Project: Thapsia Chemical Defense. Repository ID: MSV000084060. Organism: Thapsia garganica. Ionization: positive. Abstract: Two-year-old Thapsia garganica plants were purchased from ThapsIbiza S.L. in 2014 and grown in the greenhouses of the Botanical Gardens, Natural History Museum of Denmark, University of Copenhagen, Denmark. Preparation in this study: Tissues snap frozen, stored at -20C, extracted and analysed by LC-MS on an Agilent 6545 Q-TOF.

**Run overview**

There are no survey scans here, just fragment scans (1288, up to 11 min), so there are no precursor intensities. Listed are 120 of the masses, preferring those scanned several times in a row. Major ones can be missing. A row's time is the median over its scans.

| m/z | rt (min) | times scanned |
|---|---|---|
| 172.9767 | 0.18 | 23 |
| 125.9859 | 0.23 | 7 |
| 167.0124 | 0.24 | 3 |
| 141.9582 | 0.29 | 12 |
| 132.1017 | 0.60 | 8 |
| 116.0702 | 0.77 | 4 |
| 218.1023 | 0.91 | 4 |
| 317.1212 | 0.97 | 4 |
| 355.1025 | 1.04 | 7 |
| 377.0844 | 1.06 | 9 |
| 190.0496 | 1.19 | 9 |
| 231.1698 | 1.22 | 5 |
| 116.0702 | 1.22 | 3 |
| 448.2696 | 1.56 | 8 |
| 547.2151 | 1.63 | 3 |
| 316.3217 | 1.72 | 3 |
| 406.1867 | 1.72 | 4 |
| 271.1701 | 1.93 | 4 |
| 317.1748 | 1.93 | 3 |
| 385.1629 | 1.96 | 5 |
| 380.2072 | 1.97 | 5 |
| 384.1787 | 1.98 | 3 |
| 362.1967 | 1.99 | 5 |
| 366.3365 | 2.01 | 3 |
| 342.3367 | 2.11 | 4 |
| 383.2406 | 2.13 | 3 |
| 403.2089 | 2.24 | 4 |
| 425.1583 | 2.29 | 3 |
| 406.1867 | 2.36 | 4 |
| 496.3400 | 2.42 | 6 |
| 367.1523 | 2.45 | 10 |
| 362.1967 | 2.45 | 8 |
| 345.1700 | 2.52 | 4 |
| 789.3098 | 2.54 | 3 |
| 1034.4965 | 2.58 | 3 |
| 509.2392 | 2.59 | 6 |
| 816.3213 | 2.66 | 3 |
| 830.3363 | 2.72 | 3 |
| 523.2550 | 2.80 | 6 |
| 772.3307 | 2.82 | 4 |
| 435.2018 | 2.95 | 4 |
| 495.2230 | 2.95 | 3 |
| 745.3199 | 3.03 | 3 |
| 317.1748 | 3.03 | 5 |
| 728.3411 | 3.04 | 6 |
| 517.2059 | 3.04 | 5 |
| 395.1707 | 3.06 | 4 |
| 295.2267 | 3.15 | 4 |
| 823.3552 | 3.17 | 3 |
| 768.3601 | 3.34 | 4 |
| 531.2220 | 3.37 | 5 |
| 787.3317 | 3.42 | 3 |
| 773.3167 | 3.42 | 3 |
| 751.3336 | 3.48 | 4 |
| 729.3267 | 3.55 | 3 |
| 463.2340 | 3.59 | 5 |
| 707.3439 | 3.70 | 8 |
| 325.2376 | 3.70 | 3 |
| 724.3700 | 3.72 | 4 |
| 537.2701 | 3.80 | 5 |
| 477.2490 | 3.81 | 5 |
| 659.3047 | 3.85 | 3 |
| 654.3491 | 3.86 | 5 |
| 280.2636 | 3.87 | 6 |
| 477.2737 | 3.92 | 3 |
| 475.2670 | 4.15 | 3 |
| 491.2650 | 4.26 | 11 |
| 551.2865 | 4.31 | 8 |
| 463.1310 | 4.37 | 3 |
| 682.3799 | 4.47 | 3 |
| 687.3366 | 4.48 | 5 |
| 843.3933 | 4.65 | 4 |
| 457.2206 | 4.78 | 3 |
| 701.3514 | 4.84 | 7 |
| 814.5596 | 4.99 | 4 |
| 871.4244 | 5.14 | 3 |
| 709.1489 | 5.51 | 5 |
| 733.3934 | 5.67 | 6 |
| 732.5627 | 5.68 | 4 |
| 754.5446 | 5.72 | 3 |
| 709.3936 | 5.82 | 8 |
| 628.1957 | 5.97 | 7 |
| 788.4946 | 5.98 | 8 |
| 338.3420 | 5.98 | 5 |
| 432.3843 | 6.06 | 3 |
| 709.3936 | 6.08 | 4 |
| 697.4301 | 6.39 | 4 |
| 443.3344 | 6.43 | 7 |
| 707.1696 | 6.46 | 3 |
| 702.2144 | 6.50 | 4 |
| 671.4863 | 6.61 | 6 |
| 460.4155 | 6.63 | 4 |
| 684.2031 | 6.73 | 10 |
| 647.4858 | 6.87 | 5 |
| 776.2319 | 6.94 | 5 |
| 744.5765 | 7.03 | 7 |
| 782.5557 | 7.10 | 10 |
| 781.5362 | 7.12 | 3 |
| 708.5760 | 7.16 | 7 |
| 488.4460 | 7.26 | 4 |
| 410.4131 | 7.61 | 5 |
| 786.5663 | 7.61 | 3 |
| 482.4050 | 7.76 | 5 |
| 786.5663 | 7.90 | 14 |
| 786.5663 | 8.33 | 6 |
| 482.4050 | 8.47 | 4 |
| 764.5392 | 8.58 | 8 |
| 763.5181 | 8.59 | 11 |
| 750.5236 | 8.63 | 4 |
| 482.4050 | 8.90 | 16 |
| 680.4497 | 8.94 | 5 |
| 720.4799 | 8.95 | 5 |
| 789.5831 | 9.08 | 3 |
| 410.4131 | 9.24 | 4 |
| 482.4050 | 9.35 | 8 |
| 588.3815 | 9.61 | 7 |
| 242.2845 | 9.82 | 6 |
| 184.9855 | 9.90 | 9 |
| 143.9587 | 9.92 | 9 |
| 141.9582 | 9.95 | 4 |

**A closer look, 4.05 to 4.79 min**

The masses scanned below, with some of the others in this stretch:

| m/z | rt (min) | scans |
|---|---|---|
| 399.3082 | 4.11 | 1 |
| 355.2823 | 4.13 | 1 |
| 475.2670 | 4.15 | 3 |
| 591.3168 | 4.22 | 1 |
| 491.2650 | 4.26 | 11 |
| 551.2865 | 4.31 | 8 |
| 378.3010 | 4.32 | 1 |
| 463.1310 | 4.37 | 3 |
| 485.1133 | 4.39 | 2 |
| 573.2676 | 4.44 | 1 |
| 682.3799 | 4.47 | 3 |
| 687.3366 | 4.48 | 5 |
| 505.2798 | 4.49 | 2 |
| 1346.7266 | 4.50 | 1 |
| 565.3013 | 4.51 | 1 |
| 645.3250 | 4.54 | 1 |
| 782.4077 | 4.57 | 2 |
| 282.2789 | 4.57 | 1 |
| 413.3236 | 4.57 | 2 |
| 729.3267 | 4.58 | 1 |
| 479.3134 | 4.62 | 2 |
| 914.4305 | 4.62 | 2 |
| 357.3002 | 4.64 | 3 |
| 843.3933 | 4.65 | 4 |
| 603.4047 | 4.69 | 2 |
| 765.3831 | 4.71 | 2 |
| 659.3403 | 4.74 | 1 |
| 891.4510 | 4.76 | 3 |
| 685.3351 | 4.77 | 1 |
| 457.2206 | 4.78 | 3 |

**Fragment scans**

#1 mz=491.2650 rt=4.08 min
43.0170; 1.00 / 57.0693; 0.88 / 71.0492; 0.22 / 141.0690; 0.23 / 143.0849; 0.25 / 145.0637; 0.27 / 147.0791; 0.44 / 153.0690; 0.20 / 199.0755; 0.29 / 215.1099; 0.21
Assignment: Ion C27H39O8+, likely [M+H]+ of C27H38O8; structure open. A better scan would help confirm this. Estimated probability 0.75.
Peak assignments:
  199.0755 C13H11O2+
  153.0690 C12H9+
  147.0791 C10H11O+
  145.0637 C10H9O+
  143.0849 C11H11+
  141.0690 C11H9+
  71.0492 C4H7O+
  57.0693 C4H9+
  43.0170 C2H3O+

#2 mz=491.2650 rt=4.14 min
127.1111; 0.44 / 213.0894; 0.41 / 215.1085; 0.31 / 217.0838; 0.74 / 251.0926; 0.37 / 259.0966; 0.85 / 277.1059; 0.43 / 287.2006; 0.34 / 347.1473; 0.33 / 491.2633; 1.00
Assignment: Ion C27H39O8+, likely [M+H]+ of C27H38O8; structure open. A better scan would help confirm this. Estimated probability 0.76.
Peak assignments:
  491.2633 C27H39O8+ (precursor)
  347.1473 C19H23O6+
  287.2006 C19H27O2+
  277.1059 C15H17O5+
  259.0966 C15H15O4+
  217.0838 C13H13O3+
  213.0894 C14H13O2+
  127.1111 C8H15O+

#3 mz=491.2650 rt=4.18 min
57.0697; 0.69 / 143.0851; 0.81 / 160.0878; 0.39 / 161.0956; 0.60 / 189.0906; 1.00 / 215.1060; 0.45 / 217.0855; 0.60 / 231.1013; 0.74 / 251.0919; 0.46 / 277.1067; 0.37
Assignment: Ion C27H39O8+, likely [M+H]+ of C27H38O8; structure open. A better scan would help confirm this. Estimated probability 0.76.
Peak assignments:
  277.1067 C15H17O5+
  251.0919 C13H15O5+
  231.1013 C14H15O3+
  217.0855 C13H13O3+
  215.1060 C14H15O2+
  189.0906 C12H13O2+
  161.0956 C11H13O+
  160.0878 C11H12O+•
  143.0851 C11H11+
  57.0697 C4H9+

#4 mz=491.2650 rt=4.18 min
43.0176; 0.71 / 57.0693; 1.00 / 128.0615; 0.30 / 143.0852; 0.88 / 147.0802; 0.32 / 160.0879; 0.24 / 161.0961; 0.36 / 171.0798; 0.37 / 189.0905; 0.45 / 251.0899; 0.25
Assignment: Composition C27H39O8+; not identified further. Estimated probability 0.93.
Peak assignments:
  251.0899 C13H15O5+
  189.0905 C12H13O2+
  171.0798 C12H11O+
  161.0961 C11H13O+
  160.0879 C11H12O+•
  147.0802 C10H11O+
  143.0852 C11H11+
  128.0615 C10H8+•
  57.0693 C4H9+
  43.0176 C2H3O+

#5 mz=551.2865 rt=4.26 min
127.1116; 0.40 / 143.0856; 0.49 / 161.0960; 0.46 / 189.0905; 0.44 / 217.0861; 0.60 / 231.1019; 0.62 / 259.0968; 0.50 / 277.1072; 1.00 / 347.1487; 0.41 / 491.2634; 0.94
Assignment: Best ion formula, uncertain: C29H43O10+. Estimated probability 0.78.
Peak assignments:
  491.2634 C27H39O8+
  347.1487 C19H23O6+
  277.1072 C15H17O5+
  259.0968 C15H15O4+
  231.1019 C14H15O3+
  217.0861 C13H13O3+
  189.0905 C12H13O2+
  161.0960 C11H13O+
  143.0856 C11H11+
  127.1116 C8H15O+

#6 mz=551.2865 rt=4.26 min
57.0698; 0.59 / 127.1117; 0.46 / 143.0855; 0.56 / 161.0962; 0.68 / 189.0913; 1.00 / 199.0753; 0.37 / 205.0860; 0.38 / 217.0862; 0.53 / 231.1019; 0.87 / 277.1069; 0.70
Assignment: Ion C29H43O10+, likely [M+H]+ of C29H42O10; structure open. Estimated probability 0.81.
Candidates for C29H44O11 [M+H-H2O]+, with the chance of each:
  0.11 CCCCCCCC(=O)OC1C(O)C(C)=C2C1C(C)(OC(C)=O)CC(OC(=O)CCC)C1(O)C2OC(=O)C1(C)O
  0.89 not listed
Peak assignments:
  277.1069 C15H17O5+
  231.1019 C14H15O3+
  217.0862 C13H13O3+
  205.0860 C12H13O3+
  199.0753 C13H11O2+
  189.0913 C12H13O2+
  161.0962 C11H13O+
  143.0855 C11H11+
  127.1117 C8H15O+
  57.0698 C4H9+

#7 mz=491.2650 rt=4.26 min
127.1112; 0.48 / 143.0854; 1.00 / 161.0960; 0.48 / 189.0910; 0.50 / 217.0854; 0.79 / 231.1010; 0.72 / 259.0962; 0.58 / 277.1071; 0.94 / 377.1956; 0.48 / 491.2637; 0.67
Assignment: Ion C27H39O8+, likely [M+H]+ of C27H38O8; structure open. A better scan would help confirm this. Estimated probability 0.76.
Peak assignments:
  491.2637 C27H39O8+ (precursor)
  377.1956 C21H29O6+
  277.1071 C15H17O5+
  259.0962 C15H15O4+
  231.1010 C14H15O3+
  217.0854 C13H13O3+
  189.0910 C12H13O2+
  161.0960 C11H13O+
  143.0854 C11H11+
  127.1112 C8H15O+

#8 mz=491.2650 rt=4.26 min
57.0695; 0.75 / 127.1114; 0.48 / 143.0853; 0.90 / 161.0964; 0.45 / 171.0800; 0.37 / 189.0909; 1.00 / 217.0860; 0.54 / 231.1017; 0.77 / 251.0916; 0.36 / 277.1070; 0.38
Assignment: Ion C27H39O8+, likely [M+H]+ of C27H38O8; structure open. A better scan would help confirm this. Estimated probability 0.76.
Peak assignments:
  277.1070 C15H17O5+
  251.0916 C13H15O5+
  231.1017 C14H15O3+
  217.0860 C13H13O3+
  189.0909 C12H13O2+
  171.0800 C12H11O+
  161.0964 C11H13O+
  143.0853 C11H11+
  127.1114 C8H15O+
  57.0695 C4H9+

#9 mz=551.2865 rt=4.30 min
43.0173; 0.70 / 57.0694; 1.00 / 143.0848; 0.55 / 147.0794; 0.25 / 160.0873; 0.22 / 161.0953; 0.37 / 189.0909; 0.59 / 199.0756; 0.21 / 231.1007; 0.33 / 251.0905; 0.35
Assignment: Best ion formula, uncertain: C29H43O10+. Estimated probability 0.81.
Peak assignments:
  251.0905 C13H15O5+
  231.1007 C14H15O3+
  199.0756 C13H11O2+
  189.0909 C12H13O2+
  161.0953 C11H13O+
  160.0873 C11H12O+•
  147.0794 C10H11O+
  143.0848 C11H11+
  57.0694 C4H9+
  43.0173 C2H3O+

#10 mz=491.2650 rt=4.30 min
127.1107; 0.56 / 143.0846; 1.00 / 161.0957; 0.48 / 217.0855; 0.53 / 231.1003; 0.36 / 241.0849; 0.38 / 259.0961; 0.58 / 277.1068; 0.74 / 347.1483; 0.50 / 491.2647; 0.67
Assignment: Best ion formula, uncertain: C27H39O8+. A better scan would help confirm this. Estimated probability 0.73.
Peak assignments:
  491.2647 C27H39O8+ (precursor)
  347.1483 C19H23O6+
  277.1068 C15H17O5+
  259.0961 C15H15O4+
  241.0849 C15H13O3+
  231.1003 C14H15O3+
  217.0855 C13H13O3+
  161.0957 C11H13O+
  143.0846 C11H11+
  127.1107 C8H15O+

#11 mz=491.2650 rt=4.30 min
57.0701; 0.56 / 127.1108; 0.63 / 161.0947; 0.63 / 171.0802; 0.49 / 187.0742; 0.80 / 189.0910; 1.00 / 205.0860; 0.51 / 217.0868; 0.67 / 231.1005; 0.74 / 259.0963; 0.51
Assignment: Ion C27H39O8+, likely [M+H]+ of C27H38O8; structure open. A better scan would help confirm this. Estimated probability 0.76.
Peak assignments:
  259.0963 C15H15O4+
  231.1005 C14H15O3+
  205.0860 C12H13O3+
  189.0910 C12H13O2+
  187.0742 C12H11O2+
  171.0802 C12H11O+
  161.0947 C11H13O+
  127.1108 C8H15O+
  57.0701 C4H9+

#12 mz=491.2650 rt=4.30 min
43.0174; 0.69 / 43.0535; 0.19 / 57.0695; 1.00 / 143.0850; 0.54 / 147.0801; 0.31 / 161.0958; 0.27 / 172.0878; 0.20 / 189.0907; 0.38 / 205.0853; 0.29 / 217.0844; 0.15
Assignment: Ion C27H39O8+, likely [M+H]+ of C27H38O8; structure open. Estimated probability 0.78.
Peak assignments:
  217.0844 C13H13O3+
  205.0853 C12H13O3+
  189.0907 C12H13O2+
  172.0878 C12H12O+•
  161.0958 C11H13O+
  147.0801 C10H11O+
  143.0850 C11H11+
  57.0695 C4H9+
  43.0535 C3H7+
  43.0174 C2H3O+

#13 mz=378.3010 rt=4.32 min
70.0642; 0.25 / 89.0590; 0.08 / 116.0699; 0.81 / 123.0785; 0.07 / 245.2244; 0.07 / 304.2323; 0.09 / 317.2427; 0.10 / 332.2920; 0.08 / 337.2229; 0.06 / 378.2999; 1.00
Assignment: Composition C23H40NO3+; not identified further. Estimated probability 1.00. Likely class: Carboxylic acids and derivatives.
Peak assignments:
  378.2999 C23H40NO3+ (precursor)
  332.2920 C22H38NO+
  245.2244 C18H29+
  116.0699 C5H10NO2+
  70.0642 C4H8N+

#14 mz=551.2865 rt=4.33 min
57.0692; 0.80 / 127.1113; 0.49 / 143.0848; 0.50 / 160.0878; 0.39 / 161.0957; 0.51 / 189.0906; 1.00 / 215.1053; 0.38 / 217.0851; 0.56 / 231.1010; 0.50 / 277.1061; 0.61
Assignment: Ion C29H43O10+, likely [M+H]+ of C29H42O10; structure open. Estimated probability 0.80.
Candidates for C29H44O11 [M+H-H2O]+, with the chance of each:
  0.11 CCCCCCCC(=O)OC1C(O)C(C)=C2C1C(C)(OC(C)=O)CC(OC(=O)CCC)C1(O)C2OC(=O)C1(C)O
  0.89 not listed
Peak assignments:
  277.1061 C15H17O5+
  231.1010 C14H15O3+
  217.0851 C13H13O3+
  215.1053 C14H15O2+
  189.0906 C12H13O2+
  161.0957 C11H13O+
  160.0878 C11H12O+•
  143.0848 C11H11+
  127.1113 C8H15O+
  57.0692 C4H9+

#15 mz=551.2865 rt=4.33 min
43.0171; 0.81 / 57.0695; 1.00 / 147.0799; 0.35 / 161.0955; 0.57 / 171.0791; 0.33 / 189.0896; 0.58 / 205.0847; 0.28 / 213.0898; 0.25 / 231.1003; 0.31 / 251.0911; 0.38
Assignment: Best ion formula, uncertain: C29H43O10+. Estimated probability 0.81.
Peak assignments:
  251.0911 C13H15O5+
  231.1003 C14H15O3+
  213.0898 C14H13O2+
  205.0847 C12H13O3+
  189.0896 C12H13O2+
  171.0791 C12H11O+
  161.0955 C11H13O+
  147.0799 C10H11O+
  57.0695 C4H9+
  43.0171 C2H3O+

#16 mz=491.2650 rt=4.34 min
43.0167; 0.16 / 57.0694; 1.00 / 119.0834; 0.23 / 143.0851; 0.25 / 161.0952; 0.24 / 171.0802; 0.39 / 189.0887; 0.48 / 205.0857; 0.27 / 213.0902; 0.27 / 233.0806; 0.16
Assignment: Ion C27H39O8+, likely [M+H]+ of C27H38O8; structure open. Estimated probability 0.77.
Peak assignments:
  233.0806 C13H13O4+
  213.0902 C14H13O2+
  205.0857 C12H13O3+
  171.0802 C12H11O+
  161.0952 C11H13O+
  143.0851 C11H11+
  57.0694 C4H9+
  43.0167 C2H3O+

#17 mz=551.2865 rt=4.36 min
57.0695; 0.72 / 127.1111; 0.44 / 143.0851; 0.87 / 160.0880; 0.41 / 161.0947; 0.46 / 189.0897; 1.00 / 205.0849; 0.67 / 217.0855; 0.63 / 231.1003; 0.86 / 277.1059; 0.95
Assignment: Ion C29H43O10+, likely [M+H]+ of C29H42O10; structure open. Estimated probability 0.80.
Candidates for C29H44O11 [M+H-H2O]+, with the chance of each:
  0.11 CCCCCCCC(=O)OC1C(O)C(C)=C2C1C(C)(OC(C)=O)CC(OC(=O)CCC)C1(O)C2OC(=O)C1(C)O
  0.89 not listed
Peak assignments:
  277.1059 C15H17O5+
  231.1003 C14H15O3+
  217.0855 C13H13O3+
  205.0849 C12H13O3+
  189.0897 C12H13O2+
  161.0947 C11H13O+
  160.0880 C11H12O+•
  143.0851 C11H11+
  127.1111 C8H15O+
  57.0695 C4H9+

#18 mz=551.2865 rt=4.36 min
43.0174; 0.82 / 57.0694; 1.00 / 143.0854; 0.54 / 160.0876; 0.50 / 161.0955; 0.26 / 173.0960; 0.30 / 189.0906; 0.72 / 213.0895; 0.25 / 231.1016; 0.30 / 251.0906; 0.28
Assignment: Ion C29H43O10+, likely [M+H]+ of C29H42O10; structure open. Estimated probability 0.79.
Peak assignments:
  251.0906 C13H15O5+
  231.1016 C14H15O3+
  213.0895 C14H13O2+
  189.0906 C12H13O2+
  173.0960 C12H13O+
  161.0955 C11H13O+
  160.0876 C11H12O+•
  143.0854 C11H11+
  57.0694 C4H9+
  43.0174 C2H3O+

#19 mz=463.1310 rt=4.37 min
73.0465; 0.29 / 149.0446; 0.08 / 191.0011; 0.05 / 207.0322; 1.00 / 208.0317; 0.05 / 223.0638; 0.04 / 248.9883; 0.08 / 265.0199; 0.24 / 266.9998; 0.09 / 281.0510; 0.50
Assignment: Likely siloxane background ion. Estimated probability 0.95.

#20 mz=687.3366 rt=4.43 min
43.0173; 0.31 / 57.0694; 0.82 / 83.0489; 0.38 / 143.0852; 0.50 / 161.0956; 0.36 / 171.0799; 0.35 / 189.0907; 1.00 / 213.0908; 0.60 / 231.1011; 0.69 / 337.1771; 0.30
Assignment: Best ion formula, uncertain: C35H52NaO12+. A better scan would help confirm this. Estimated probability 0.66.
Peak assignments:
  231.1011 C14H15O3+
  213.0908 C14H13O2+
  189.0907 C12H13O2+
  171.0799 C12H11O+
  161.0956 C11H13O+
  143.0852 C11H11+
  83.0489 C5H7O+
  57.0694 C4H9+
  43.0173 C2H3O+

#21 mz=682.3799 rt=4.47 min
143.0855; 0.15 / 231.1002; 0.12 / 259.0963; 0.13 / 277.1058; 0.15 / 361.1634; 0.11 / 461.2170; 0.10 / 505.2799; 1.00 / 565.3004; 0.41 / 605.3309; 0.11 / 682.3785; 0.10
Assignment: [M+NH4]+ of C35H52O12; a weak lead is CC=C(C)C(=O)OC1C(C)=C2C(C1OC(=O)CCCCCCC)C(C)(OC(C)=O)CC(OC(=O)C(C)CC)C1(O)C2OC(=O)C1(C)O or something close to it. Estimated probability 0.51. Likely class: Carboxylic acids and derivatives.
Candidates for C35H52O12 [M+NH4]+, with the chance of each:
  0.13 CC=C(C)C(=O)OC1C(C)=C2C(C1OC(=O)CCCCCCC)C(C)(OC(C)=O)CC(OC(=O)C(C)CC)C1(O)C2OC(=O)C1(C)O
  0.05 CC=C(C)C(=O)OC1C(C)=C2C(C1OC(=O)CCCC(C)CC)C(C)(OC(C)=O)CC(OC(=O)C(C)CC)C1(O)C2OC(=O)C1(C)O
  0.82 not listed
Peak assignments:
  682.3785 C35H56NO12+ (precursor)
  605.3309 C33H49O10+
  565.3004 C30H45O10+
  505.2799 C28H41O8+
  461.2170 C25H33O8+
  361.1634 C20H25O6+
  277.1058 C15H17O5+
  259.0963 C15H15O4+
  231.1002 C14H15O3+
  143.0855 C11H11+

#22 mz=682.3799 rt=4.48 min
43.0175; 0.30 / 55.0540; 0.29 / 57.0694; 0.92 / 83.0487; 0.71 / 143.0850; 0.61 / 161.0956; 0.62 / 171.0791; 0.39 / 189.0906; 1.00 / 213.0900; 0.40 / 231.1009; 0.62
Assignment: [M+NH4]+ of C35H52O12; a weak lead is CC=C(C)C(=O)OC1C(C)=C2C(C1OC(=O)CCCCCCC)C(C)(OC(C)=O)CC(OC(=O)C(C)CC)C1(O)C2OC(=O)C1(C)O or something close to it. Estimated probability 0.51. Likely class: Carboxylic acids and derivatives.
Candidates for C35H52O12 [M+NH4]+, with the chance of each:
  0.07 CC=C(C)C(=O)OC1C(C)=C2C(C1OC(=O)CCCCCCC)C(C)(OC(C)=O)CC(OC(=O)C(C)CC)C1(O)C2OC(=O)C1(C)O
  0.04 CC=C(C)C(=O)OC1C(C)=C2C(C1OC(=O)CCCC(C)CC)C(C)(OC(C)=O)CC(OC(=O)C(C)CC)C1(O)C2OC(=O)C1(C)O
  0.89 not listed
Peak assignments:
  231.1009 C14H15O3+
  213.0900 C14H13O2+
  189.0906 C12H13O2+
  171.0791 C12H11O+
  161.0956 C11H13O+
  143.0850 C11H11+
  83.0487 C5H7O+
  57.0694 C4H9+
  55.0540 C4H7+
  43.0175 C2H3O+

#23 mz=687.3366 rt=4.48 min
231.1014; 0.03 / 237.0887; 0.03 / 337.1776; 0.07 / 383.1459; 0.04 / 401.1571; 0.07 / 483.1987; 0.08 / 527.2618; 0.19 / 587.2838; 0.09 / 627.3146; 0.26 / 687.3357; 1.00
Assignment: Elutes with scan 21, and the two masses fit one molecule, C35H52O12, as [M+NH4]+ there and [M+Na]+ here. [M+Na]+ of C35H52O12; a weak lead is CC=C(C)C(=O)OC1C(C)=C2C(C1OC(=O)CCCCCCC)C(C)(OC(C)=O)CC(OC(=O)C(C)CC)C1(O)C2OC(=O)C1(C)O or something close to it. Estimated probability 0.51. Likely class: Carboxylic acids and derivatives.
Candidates for C35H52O12 [M+Na]+, with the chance of each:
  0.22 CC=C(C)C(=O)OC1C(C)=C2C(C1OC(=O)CCCCCCC)C(C)(OC(C)=O)CC(OC(=O)C(C)CC)C1(O)C2OC(=O)C1(C)O
  0.07 CC=C(C)C(=O)OC1C(C)=C2C(C1OC(=O)CCCC(C)CC)C(C)(OC(C)=O)CC(OC(=O)C(C)CC)C1(O)C2OC(=O)C1(C)O
  0.03 CC=C(C)C(=O)OC1C(C)=C2C(C1OC(=O)CCCCC(C)C)C(C)(OC(C)=O)CC(OC(=O)C(C)CC)C1(O)C2OC(=O)C1(C)O
  0.68 not listed
Peak assignments:
  687.3357 C35H52NaO12+ (precursor)
  483.1987 C25H32NaO8+
  231.1014 C14H15O3+

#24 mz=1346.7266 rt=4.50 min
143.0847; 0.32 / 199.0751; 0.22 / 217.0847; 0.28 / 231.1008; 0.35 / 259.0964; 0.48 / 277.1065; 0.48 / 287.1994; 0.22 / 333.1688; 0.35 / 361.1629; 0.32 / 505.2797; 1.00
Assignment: Comes out with scan 21, and together they fit one molecule, C35H52O12, as [M+NH4]+ there and [2M+NH4]+ here. That would make the ion C70H108NO24+.
Peak assignments:
  361.1629 C20H25O6+
  333.1688 C19H25O5+
  287.1994 C19H27O2+
  277.1065 C15H17O5+
  259.0964 C15H15O4+
  231.1008 C14H15O3+
  217.0847 C13H13O3+
  199.0751 C13H11O2+
  143.0847 C11H11+

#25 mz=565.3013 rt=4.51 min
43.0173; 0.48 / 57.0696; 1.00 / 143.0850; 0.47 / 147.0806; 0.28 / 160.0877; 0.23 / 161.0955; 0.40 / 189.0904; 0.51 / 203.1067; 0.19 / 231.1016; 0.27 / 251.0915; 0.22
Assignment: Composition C30H45O10+; not identified further. Estimated probability 0.99.
Peak assignments:
  251.0915 C13H15O5+
  231.1016 C14H15O3+
  203.1067 C13H15O2+
  189.0904 C12H13O2+
  161.0955 C11H13O+
  160.0877 C11H12O+•
  147.0806 C10H11O+
  143.0850 C11H11+
  57.0696 C4H9+
  43.0173 C2H3O+

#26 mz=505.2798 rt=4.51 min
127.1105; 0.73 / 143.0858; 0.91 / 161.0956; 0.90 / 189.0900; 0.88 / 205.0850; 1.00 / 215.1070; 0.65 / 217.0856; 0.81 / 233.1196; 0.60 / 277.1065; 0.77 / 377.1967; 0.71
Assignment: Ion C28H41O8+, likely [M+H]+ of C28H40O8; structure open. Estimated probability 0.81.
Peak assignments:
  377.1967 C21H29O6+
  277.1065 C15H17O5+
  217.0856 C13H13O3+
  215.1070 C14H15O2+
  205.0850 C12H13O3+
  189.0900 C12H13O2+
  161.0956 C11H13O+
  143.0858 C11H11+
  127.1105 C8H15O+

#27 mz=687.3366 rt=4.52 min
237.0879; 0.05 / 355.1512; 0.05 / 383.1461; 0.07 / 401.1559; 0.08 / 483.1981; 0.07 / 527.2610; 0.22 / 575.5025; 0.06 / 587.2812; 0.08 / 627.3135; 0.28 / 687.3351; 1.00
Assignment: Elutes with scan 21, and the two masses fit one molecule, C35H52O12, as [M+NH4]+ there and [M+Na]+ here. [M+Na]+ of C35H52O12; a weak lead is CC=C(C)C(=O)OC1C(C)=C2C(C1OC(=O)CCCCCCC)C(C)(OC(C)=O)CC(OC(=O)C(C)CC)C1(O)C2OC(=O)C1(C)O or something close to it. Estimated probability 0.51. Likely class: Carboxylic acids and derivatives.
Candidates for C35H52O12 [M+Na]+, with the chance of each:
  0.22 CC=C(C)C(=O)OC1C(C)=C2C(C1OC(=O)CCCCCCC)C(C)(OC(C)=O)CC(OC(=O)C(C)CC)C1(O)C2OC(=O)C1(C)O
  0.07 CC=C(C)C(=O)OC1C(C)=C2C(C1OC(=O)CCCC(C)CC)C(C)(OC(C)=O)CC(OC(=O)C(C)CC)C1(O)C2OC(=O)C1(C)O
  0.03 CC=C(C)C(=O)OC1C(C)=C2C(C1OC(=O)CCCCC(C)C)C(C)(OC(C)=O)CC(OC(=O)C(C)CC)C1(O)C2OC(=O)C1(C)O
  0.68 not listed
Peak assignments:
  687.3351 C35H52NaO12+ (precursor)
  483.1981 C25H32NaO8+
  237.0879 C14H14NaO2+

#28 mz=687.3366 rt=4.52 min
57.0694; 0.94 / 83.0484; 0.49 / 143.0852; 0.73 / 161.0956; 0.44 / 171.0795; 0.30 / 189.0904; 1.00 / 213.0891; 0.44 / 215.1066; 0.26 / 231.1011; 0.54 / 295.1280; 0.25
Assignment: Comes out with scan 21, and together they fit one molecule, C35H52O12, as [M+NH4]+ there and [M+Na]+ here. The ion is then C35H52NaO12+.
Peak assignments:
  295.1280 C17H20NaO3+
  231.1011 C14H15O3+
  215.1066 C14H15O2+
  213.0891 C14H13O2+
  189.0904 C12H13O2+
  171.0795 C12H11O+
  161.0956 C11H13O+
  143.0852 C11H11+
  83.0484 C5H7O+
  57.0694 C4H9+

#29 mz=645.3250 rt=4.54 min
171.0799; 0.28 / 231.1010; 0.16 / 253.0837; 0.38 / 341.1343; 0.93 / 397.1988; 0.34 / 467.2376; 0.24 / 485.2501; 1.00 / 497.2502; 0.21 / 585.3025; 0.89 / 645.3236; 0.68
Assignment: Ion C33H50NaO11+, likely [M+Na]+ of C33H50O11; structure open. Estimated probability 0.97. Likely class: Carboxylic acids and derivatives.
Candidates for C33H50O11 [M+Na]+, with the chance of each:
  0.06 CC=C(C)C(=O)OC1C(C)=C2C(C1OC(=O)CCCCCCC)C(C)(OC(C)=O)CC(OC(=O)CCC)C1(O)CC(O)OC21 (in silico)
  0.04 CC=C(C)C(=O)OC1C(C)=C2C(C1OC(=O)CCCCCCC)C(C)(OC(C)=O)CC(OC(=O)CCC)C1(O)C(O)COC21 (in silico)
  0.90 not listed
Peak assignments:
  645.3236 C33H50NaO11+ (precursor)
  497.2502 C27H38NaO7+
  467.2376 C26H36NaO6+
  341.1343 C18H22NaO5+
  231.1010 C14H15O3+
  171.0799 C12H11O+

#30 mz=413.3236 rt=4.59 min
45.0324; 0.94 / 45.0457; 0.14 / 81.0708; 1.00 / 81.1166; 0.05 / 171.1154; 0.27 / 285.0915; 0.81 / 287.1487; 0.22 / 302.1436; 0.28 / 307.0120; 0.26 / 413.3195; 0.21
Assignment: Best ion formula, uncertain: C22H46NaO5+. A better scan would help confirm this.

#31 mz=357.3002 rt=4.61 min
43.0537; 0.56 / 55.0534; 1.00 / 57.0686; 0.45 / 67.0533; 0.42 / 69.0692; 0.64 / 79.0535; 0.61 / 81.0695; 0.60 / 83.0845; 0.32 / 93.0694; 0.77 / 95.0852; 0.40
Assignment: Likely the lipid MG 18:1 (C21H40O4, [M+H]+). Estimated probability 0.88.
Peak assignments:
  95.0852 C7H11+
  93.0694 C7H9+
  83.0845 C6H11+
  81.0695 C6H9+
  79.0535 C6H7+
  69.0692 C5H9+
  67.0533 C5H7+
  57.0686 C4H9+
  55.0534 C4H7+
  43.0537 C3H7+

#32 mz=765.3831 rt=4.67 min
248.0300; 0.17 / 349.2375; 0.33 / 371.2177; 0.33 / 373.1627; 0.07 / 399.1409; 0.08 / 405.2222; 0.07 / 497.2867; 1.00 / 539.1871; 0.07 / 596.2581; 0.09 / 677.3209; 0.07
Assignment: Unassigned.

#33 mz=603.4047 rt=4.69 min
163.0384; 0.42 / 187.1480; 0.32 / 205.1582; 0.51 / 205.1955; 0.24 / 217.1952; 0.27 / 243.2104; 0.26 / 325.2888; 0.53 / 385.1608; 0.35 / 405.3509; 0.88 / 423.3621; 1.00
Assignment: Best ion formula, uncertain: C39H55O5+. Estimated probability 0.56. Likely class: Prenol lipids.
Peak assignments:
  423.3621 C30H47O+
  405.3509 C30H45+
  325.2888 C24H37+
  243.2104 C18H27+
  217.1952 C16H25+
  205.1582 C14H21O+
  187.1480 C14H19+
  163.0384 C9H7O3+

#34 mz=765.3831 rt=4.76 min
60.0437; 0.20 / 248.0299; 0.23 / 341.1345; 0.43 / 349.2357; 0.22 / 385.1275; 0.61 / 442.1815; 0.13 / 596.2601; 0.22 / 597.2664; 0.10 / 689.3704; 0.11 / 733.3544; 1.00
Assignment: Losses from the precursor: CH4O to 733.3544. Small ions: 60.0437 C2H6NO+.

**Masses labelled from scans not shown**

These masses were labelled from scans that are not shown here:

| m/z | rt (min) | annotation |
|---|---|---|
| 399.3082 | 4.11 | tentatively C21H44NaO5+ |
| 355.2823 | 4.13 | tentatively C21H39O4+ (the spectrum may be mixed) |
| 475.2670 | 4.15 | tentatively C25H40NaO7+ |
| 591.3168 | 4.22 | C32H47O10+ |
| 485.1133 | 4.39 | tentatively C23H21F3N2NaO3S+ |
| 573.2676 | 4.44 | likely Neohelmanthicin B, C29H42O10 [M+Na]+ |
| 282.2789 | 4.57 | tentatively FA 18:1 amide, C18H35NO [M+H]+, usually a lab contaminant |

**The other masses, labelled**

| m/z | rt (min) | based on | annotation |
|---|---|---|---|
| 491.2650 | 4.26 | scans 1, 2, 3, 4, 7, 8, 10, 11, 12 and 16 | probably C27H38O8 [M+H]+ |
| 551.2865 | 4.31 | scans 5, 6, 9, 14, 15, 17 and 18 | probably C29H42O10 [M+H]+ |
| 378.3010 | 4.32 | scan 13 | C23H40NO3+ |
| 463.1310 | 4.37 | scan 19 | probably a siloxane background ion |
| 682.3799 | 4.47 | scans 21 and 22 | tentatively CC=C(C)C(=O)OC1C(C)=C2C(C1OC(=O)CCCCCCC)C(C)(OC(C)=O)CC(OC(=O)C(C)CC)C1(O)C2OC(=O)C1(C)O or an isomer, C35H52O12 [M+NH4]+ |
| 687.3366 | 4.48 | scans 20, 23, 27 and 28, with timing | probably [M+Na]+ of the molecule that gives 682.3799 (C35H52O12) |
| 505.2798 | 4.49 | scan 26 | probably C28H40O8 [M+H]+ |
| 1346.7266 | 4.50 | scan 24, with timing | probably [2M+NH4]+ of the molecule that gives 682.3799 (C35H52O12) |
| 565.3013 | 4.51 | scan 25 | C30H45O10+ |
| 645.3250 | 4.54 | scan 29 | probably C33H50O11 [M+Na]+ |
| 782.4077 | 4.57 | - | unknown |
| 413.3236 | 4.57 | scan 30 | tentatively C22H46NaO5+ |
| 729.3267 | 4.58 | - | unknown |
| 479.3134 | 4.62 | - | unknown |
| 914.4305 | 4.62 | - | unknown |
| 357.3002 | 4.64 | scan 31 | likely MG 18:1, C21H40O4 [M+H]+ |
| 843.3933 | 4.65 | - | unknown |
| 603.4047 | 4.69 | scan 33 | tentatively C39H55O5+ |
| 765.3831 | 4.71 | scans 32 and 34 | unknown |
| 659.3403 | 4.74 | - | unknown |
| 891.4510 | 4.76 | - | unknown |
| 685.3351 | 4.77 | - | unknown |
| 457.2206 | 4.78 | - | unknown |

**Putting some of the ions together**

- At 4.47 min, 3 masses probably come from one molecule, tentatively CC=C(C)C(=O)OC1C(C)=C2C(C1OC(=O)CCCCCCC)C(C)(OC(C)=O)CC(OC(=O)C(C)CC)C1(O)C2OC(=O)C1(C)O or an isomer (C35H52O12): 682.3799 [M+NH4]+, 687.3366 [M+Na]+ and 1346.7266 [2M+NH4]+.